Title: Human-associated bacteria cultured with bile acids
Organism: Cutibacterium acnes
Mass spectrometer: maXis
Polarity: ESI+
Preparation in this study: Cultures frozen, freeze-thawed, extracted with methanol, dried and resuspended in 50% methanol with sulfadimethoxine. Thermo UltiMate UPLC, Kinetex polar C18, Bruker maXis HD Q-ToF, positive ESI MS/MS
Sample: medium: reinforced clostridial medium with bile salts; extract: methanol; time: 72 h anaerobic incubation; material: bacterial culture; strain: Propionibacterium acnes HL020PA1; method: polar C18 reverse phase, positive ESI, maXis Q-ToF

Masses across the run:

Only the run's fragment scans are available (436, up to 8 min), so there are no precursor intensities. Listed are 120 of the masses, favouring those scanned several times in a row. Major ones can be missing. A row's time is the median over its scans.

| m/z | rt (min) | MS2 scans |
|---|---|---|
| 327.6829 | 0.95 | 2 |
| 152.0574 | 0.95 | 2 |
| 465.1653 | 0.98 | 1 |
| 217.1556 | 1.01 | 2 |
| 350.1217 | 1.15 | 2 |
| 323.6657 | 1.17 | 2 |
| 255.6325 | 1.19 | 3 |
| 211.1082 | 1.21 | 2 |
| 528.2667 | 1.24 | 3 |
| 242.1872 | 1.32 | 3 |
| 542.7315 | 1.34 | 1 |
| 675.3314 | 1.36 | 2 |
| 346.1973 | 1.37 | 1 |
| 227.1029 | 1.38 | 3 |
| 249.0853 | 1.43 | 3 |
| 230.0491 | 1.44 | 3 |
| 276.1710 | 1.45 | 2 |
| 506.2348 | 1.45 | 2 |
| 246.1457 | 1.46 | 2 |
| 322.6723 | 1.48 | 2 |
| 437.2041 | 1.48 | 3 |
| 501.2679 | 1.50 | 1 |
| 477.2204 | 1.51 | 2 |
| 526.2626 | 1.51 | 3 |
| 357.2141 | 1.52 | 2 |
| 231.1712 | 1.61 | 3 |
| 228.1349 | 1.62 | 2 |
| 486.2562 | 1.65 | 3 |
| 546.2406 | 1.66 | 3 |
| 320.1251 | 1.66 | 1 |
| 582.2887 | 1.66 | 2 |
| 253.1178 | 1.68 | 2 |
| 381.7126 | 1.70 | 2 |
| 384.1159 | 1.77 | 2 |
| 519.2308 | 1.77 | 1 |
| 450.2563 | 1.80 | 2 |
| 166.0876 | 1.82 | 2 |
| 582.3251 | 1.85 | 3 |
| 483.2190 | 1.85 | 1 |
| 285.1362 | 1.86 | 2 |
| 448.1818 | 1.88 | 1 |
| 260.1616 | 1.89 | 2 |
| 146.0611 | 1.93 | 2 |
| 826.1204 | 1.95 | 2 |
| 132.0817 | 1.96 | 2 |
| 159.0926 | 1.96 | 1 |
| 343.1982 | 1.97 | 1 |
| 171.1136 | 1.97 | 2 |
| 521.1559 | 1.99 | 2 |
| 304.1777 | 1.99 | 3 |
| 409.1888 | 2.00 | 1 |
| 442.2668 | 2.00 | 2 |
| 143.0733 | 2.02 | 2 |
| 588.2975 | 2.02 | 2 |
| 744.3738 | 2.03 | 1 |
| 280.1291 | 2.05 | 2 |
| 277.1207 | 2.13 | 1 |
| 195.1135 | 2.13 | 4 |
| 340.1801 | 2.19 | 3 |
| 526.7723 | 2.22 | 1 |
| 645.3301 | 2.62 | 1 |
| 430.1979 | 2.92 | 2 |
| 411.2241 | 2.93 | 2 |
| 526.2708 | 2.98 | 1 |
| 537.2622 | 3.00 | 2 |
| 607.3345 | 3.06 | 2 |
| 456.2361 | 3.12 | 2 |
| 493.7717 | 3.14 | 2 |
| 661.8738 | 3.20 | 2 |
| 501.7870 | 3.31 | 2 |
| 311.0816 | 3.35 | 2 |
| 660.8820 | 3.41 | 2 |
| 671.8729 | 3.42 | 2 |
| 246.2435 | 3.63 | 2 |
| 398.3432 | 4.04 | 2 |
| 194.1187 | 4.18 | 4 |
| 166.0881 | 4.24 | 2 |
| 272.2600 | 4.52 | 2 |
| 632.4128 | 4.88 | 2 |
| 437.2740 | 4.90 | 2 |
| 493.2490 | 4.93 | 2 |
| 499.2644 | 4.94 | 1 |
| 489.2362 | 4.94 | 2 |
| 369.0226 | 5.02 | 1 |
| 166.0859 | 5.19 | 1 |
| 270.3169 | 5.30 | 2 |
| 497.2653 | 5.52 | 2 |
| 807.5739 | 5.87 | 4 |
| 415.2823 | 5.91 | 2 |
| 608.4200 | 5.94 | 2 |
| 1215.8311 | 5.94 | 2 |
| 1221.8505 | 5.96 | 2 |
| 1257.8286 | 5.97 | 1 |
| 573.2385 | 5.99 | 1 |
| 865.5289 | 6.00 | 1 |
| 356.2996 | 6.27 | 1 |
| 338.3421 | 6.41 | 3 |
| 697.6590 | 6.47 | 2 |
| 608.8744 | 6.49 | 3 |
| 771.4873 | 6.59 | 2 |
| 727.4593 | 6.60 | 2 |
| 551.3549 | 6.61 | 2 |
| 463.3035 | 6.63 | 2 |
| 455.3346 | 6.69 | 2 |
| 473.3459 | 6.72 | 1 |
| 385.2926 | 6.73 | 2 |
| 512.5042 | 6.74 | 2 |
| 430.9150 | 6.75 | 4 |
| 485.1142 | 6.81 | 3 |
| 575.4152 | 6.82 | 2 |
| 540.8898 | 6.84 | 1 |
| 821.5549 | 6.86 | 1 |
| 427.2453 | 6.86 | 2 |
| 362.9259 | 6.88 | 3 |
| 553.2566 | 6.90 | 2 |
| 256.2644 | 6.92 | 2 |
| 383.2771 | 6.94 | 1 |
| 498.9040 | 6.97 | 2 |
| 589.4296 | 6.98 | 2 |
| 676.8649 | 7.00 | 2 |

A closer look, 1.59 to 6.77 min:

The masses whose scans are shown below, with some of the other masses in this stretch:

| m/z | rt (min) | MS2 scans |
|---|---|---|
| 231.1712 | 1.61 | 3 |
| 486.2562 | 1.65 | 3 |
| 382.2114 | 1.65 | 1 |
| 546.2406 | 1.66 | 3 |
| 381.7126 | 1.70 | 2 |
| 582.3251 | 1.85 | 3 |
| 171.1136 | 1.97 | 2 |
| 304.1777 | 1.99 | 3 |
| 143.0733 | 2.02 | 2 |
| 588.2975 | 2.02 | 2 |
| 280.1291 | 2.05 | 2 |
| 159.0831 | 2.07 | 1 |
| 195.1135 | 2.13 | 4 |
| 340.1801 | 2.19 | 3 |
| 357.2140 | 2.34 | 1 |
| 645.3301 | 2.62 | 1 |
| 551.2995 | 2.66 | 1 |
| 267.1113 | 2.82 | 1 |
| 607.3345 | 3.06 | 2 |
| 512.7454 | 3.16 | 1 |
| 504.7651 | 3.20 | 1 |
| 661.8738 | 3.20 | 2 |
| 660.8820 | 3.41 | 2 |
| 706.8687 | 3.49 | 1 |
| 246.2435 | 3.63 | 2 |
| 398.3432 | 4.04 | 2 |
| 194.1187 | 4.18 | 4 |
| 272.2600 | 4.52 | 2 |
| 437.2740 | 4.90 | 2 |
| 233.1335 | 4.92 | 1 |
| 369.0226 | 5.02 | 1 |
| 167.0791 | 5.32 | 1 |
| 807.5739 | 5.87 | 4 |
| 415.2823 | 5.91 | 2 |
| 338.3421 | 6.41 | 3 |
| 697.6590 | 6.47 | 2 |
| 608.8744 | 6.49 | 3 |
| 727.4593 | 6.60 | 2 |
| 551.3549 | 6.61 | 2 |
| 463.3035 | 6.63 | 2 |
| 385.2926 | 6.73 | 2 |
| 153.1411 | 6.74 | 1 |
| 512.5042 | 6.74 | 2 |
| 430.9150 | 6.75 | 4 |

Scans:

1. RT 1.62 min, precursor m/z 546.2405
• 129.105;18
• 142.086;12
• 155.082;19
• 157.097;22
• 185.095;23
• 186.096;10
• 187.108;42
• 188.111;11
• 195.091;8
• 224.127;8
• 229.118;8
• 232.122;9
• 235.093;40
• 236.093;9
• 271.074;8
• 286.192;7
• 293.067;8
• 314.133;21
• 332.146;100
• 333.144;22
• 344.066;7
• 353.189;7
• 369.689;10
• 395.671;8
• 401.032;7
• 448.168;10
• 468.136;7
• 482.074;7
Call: Tentative composition C22H36N5O11+. Confidence 0.75.
Peak formulas, by exact mass:
m/z 142.086 C7H12NO2+
m/z 155.082 C7H11N2O2+
m/z 157.097 C7H13N2O2+
m/z 185.095 C13H13O+
m/z 187.108 C8H15N2O3+
m/z 195.091 C13H11N2+
m/z 229.118 C10H17N2O4+
m/z 235.093 C8H15N2O6+
m/z 286.192 C17H24N3O+
m/z 314.133 C13H20N3O6+
m/z 332.146 C13H22N3O7+
m/z 333.144 C17H21N2O5+
m/z 448.168 C16H26N5O10+

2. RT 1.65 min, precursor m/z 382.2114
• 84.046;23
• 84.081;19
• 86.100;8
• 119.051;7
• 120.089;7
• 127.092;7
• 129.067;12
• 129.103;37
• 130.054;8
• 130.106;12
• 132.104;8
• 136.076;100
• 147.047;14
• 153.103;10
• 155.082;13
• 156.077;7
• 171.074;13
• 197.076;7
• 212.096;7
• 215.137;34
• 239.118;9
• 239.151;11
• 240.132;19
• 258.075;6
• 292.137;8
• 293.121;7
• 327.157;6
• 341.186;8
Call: By mass alone: 153.103 C8H13N2O+, 136.076 C8H10NO+, 129.103 C6H13N2O+, 84.081 C5H10N+. Possible markers: 136.076 (tyrosine immonium), 84.081 (lysine or pipecolate immonium).

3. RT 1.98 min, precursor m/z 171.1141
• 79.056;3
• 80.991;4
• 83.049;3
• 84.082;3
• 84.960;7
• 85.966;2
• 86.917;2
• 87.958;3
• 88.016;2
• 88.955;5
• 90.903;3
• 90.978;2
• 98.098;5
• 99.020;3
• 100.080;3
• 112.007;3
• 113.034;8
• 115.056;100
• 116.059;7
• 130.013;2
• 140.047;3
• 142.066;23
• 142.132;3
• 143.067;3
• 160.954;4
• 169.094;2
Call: Tentative composition C8H15N2O2+. Some main peaks are unassigned, so the spectrum may be mixed.

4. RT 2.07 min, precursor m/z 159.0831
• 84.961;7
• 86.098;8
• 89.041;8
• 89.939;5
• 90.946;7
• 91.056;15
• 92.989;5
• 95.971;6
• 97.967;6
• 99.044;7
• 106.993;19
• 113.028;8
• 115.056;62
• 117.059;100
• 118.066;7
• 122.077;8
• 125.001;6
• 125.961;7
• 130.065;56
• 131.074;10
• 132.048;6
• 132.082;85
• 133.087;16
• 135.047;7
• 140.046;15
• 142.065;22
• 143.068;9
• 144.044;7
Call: Not annotated.

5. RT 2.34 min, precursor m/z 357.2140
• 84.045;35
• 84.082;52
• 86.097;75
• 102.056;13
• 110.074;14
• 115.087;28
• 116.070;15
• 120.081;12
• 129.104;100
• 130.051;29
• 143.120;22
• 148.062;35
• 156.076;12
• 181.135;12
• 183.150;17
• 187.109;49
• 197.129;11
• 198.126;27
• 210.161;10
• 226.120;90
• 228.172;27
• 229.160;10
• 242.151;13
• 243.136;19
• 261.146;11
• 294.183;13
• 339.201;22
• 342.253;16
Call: Likely formula C16H28N4O5 ([M+H]+, ion C16H29N4O5+). This scan alone may not settle the call. Confidence 0.80.
Peak formulas, by exact mass:
m/z 86.097 C5H12N+
m/z 102.056 C4H8NO2+
m/z 115.087 C5H11N2O+
m/z 116.070 C5H10NO2+
m/z 120.081 C8H10N+
m/z 148.062 C8H8N2O+•
m/z 156.076 C6H10N3O2+
m/z 197.129 C10H17N2O2+
m/z 243.136 C14H17N3O+•
m/z 261.146 C14H19N3O2+•
m/z 294.183 C15H24N3O3+
m/z 339.201 C16H27N4O4+

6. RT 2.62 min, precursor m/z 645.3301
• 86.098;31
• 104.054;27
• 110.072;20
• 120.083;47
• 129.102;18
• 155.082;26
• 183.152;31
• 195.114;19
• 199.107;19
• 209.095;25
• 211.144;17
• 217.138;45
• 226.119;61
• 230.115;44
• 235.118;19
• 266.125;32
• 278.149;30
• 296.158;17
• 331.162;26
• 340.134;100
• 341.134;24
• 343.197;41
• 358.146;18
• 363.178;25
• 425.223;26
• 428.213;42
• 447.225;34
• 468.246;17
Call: By mass alone: 155.082 C7H11N2O2+.

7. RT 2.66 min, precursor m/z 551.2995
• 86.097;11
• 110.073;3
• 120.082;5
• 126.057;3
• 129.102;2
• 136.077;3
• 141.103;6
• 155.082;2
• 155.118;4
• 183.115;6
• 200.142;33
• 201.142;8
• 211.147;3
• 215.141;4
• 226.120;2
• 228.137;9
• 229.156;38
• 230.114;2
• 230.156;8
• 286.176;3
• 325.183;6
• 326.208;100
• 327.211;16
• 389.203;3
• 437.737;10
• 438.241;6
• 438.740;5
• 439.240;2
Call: By mass alone: 141.103 C7H13N2O+, 86.097 C5H12N+.

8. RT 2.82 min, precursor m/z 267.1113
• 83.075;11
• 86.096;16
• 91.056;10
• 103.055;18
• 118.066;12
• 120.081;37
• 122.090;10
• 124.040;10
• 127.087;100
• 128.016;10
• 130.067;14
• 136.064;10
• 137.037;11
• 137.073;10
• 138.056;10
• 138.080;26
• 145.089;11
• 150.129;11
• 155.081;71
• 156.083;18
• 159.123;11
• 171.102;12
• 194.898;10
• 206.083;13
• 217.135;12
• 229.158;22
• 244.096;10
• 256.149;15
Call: Tentative composition C14H16N2NaO2+. Another ion of the same compound would help confirm this. Confidence 0.79.
Peak formulas, by exact mass:
m/z 86.096 C5H12N+
m/z 103.055 C8H7+
m/z 120.081 C8H10N+
m/z 127.087 C6H11N2O+
m/z 138.080 C7H10N2O+•
m/z 145.089 C10H11N+•
m/z 155.081 C7H11N2O2+
m/z 171.102 C10H14NNa+•

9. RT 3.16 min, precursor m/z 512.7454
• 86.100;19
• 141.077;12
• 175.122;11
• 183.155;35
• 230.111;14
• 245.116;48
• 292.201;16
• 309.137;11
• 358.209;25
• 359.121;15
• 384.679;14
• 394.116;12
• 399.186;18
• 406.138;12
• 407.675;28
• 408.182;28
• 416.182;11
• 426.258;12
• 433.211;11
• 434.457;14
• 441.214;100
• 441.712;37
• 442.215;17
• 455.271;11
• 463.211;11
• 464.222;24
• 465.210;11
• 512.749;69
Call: By mass alone: 141.077 C5H9N4O+.

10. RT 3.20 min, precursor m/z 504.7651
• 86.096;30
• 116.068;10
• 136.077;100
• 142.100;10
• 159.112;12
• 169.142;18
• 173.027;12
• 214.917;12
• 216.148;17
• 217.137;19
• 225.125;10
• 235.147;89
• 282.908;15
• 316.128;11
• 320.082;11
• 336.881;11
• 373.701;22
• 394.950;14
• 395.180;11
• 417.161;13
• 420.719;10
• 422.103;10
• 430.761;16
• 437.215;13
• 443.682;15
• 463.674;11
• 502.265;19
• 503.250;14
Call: By mass alone: 136.077 C8H10NO+, 86.096 C5H12N+. Possible markers: 136.077 (tyrosine immonium), 86.096 (leucine or isoleucine immonium).

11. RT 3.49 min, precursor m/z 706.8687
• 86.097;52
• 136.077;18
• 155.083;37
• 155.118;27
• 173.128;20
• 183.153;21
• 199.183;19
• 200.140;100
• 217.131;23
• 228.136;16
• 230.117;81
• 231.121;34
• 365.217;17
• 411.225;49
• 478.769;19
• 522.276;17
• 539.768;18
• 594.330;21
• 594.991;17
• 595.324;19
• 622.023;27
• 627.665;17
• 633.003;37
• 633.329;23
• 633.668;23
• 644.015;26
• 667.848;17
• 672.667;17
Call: By mass alone: 136.077 C8H10NO+, 86.097 C5H12N+. Possible markers: 136.077 (tyrosine immonium), 86.097 (leucine or isoleucine immonium).

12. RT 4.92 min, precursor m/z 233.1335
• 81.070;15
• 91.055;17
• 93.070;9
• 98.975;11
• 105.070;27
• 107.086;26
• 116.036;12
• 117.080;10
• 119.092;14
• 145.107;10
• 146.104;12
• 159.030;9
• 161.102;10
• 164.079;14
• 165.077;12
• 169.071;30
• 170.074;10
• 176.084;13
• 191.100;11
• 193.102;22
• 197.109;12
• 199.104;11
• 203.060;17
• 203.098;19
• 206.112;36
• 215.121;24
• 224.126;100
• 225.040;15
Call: By mass alone: 145.107 C5H13N4O+, 81.070 C6H9+.

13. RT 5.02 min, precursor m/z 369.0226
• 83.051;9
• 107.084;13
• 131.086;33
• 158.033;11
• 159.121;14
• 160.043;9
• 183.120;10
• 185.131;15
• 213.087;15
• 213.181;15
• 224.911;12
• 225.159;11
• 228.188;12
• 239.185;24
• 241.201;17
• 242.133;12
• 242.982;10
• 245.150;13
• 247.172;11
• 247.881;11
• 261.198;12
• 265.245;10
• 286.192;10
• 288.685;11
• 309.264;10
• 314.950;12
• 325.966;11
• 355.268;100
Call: By mass alone: 131.086 C10H11+.

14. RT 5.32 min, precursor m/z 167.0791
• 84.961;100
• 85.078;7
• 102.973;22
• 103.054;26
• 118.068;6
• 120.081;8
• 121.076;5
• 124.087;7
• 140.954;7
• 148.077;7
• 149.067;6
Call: No annotation.

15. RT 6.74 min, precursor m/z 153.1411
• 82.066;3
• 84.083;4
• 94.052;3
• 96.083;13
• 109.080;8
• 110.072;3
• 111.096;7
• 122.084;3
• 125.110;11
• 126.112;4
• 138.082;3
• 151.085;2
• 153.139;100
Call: Precursor loses C2H4 to 125.110. By mass alone: 82.066 C5H8N+.

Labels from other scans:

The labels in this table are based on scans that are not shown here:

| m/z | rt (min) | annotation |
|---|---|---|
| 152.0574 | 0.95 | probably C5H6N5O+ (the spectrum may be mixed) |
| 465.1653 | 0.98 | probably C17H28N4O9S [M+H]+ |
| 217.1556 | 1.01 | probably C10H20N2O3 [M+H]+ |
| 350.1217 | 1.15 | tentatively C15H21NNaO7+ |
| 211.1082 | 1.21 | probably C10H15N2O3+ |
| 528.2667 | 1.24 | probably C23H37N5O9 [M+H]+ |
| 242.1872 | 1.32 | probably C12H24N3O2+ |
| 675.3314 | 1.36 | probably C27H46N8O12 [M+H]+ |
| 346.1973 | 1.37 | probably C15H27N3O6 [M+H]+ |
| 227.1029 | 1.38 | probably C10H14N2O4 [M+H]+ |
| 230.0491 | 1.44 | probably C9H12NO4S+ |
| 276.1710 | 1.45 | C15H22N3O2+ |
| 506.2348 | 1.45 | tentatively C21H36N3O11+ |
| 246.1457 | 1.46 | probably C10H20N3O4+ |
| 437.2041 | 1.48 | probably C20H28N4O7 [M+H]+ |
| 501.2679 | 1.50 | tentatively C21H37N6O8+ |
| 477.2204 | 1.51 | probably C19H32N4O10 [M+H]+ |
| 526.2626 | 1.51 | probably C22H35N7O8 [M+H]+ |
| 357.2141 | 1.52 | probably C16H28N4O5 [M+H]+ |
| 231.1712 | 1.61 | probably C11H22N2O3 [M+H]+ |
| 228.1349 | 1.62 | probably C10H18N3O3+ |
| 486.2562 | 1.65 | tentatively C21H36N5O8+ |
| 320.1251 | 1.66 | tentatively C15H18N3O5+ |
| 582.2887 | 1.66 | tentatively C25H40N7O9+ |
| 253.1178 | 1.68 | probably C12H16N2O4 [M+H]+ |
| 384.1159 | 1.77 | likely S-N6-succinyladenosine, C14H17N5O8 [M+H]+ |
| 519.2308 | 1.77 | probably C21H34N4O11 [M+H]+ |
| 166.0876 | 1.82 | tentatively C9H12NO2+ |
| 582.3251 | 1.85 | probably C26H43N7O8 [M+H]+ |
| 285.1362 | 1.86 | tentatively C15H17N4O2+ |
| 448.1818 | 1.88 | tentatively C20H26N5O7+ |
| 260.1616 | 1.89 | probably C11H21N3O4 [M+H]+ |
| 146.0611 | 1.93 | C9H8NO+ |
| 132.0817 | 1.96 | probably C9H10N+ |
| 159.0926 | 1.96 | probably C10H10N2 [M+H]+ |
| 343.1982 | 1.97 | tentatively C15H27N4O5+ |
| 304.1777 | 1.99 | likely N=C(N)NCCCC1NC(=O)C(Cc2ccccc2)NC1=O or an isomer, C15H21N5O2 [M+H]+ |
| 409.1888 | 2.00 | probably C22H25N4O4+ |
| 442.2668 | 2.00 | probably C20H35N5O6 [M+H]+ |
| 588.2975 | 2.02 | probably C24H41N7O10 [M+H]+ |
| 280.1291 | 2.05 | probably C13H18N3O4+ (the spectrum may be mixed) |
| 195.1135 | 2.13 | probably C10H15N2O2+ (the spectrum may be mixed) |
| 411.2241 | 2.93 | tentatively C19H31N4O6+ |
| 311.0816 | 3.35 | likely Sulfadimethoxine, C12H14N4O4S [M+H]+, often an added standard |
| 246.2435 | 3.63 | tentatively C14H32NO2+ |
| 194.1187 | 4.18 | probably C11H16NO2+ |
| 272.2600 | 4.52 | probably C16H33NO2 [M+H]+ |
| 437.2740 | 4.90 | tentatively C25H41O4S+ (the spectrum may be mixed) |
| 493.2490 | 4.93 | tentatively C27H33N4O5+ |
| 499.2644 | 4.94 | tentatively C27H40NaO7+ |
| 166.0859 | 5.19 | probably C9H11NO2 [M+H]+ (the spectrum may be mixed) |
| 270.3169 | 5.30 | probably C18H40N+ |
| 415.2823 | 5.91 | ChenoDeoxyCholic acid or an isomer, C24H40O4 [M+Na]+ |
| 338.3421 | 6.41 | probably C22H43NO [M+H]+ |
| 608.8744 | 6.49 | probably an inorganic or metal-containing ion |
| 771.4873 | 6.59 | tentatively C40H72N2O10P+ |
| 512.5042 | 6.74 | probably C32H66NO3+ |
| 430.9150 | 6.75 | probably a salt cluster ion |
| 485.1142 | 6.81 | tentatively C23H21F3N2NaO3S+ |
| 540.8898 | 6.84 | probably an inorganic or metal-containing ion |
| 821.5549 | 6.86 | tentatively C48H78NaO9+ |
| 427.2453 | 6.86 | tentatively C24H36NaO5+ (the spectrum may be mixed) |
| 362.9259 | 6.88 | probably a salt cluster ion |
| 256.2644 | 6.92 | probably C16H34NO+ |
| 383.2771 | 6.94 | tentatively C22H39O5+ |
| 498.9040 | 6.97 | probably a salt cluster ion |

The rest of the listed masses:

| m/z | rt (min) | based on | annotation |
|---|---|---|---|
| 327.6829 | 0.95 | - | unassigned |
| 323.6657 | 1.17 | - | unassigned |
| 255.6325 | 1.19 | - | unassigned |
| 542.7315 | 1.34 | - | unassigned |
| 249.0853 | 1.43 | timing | probably [M+Na]+ of the molecule that gives 227.1029 (C10H14N2O4) |
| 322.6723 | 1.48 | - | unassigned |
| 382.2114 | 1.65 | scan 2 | unassigned |
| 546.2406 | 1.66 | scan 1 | tentatively C22H36N5O11+ |
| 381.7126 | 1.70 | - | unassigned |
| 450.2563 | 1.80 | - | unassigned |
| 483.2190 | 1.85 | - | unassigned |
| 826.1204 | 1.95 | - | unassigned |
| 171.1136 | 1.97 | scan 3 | tentatively C8H15N2O2+ (the spectrum may be mixed) |
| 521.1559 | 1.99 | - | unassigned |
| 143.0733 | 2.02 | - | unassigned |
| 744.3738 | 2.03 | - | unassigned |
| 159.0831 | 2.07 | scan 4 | unassigned |
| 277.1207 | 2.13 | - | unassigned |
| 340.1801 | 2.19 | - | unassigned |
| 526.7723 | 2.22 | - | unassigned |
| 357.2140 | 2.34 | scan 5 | probably C16H28N4O5 [M+H]+ |
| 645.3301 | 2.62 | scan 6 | unassigned |
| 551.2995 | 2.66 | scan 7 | unassigned |
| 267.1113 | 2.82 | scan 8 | tentatively C14H16N2NaO2+ |
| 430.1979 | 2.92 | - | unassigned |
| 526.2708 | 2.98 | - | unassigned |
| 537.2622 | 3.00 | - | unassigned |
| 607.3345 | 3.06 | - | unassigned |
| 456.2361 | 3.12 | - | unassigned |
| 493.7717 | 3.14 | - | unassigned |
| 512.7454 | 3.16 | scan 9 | unassigned |
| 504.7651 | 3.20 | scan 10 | unassigned |
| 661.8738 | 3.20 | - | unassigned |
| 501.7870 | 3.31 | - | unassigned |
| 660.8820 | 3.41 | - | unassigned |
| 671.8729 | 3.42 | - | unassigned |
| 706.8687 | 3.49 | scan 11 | unassigned |
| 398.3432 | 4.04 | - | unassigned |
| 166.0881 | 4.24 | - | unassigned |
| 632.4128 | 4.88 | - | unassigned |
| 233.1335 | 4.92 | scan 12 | unassigned |
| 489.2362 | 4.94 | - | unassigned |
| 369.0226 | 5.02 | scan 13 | unassigned |
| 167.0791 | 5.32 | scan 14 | unassigned |
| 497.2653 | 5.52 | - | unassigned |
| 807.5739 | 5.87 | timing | probably [2M+Na]+ of the molecule that gives 415.2823 (ChenoDeoxyCholic acid or an isomer) |
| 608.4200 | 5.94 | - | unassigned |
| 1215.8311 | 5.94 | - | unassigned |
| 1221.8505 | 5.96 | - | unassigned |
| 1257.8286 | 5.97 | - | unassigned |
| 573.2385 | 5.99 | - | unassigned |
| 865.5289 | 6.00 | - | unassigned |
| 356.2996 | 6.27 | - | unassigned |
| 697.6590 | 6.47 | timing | probably [2M+Na]+ of the molecule that gives 338.3421 (C22H43NO) |
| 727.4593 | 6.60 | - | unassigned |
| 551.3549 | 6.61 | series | probably an ethoxylated polymer, one of a series 44.026 Da apart in neutral mass |
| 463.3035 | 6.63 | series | probably an ethoxylated polymer, one of a series 44.026 Da apart in neutral mass |
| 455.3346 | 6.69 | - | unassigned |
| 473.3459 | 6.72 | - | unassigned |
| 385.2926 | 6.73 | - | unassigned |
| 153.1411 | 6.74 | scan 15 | unassigned |
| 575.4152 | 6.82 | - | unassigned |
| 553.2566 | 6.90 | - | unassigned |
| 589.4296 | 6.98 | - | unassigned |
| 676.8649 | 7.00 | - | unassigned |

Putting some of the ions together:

- At 1.38 min, 2 masses probably come from one molecule, C10H14N2O4: 227.1029 [M+H]+ and 249.0853 [M+Na]+.
- At 5.91 min, 2 masses probably come from one molecule, ChenoDeoxyCholic acid or an isomer (C24H40O4): 415.2823 [M+Na]+ and 807.5739 [2M+Na]+.
- At 6.41 min, 2 masses probably come from one molecule, C22H43NO: 338.3421 [M+H]+ and 697.6590 [2M+Na]+.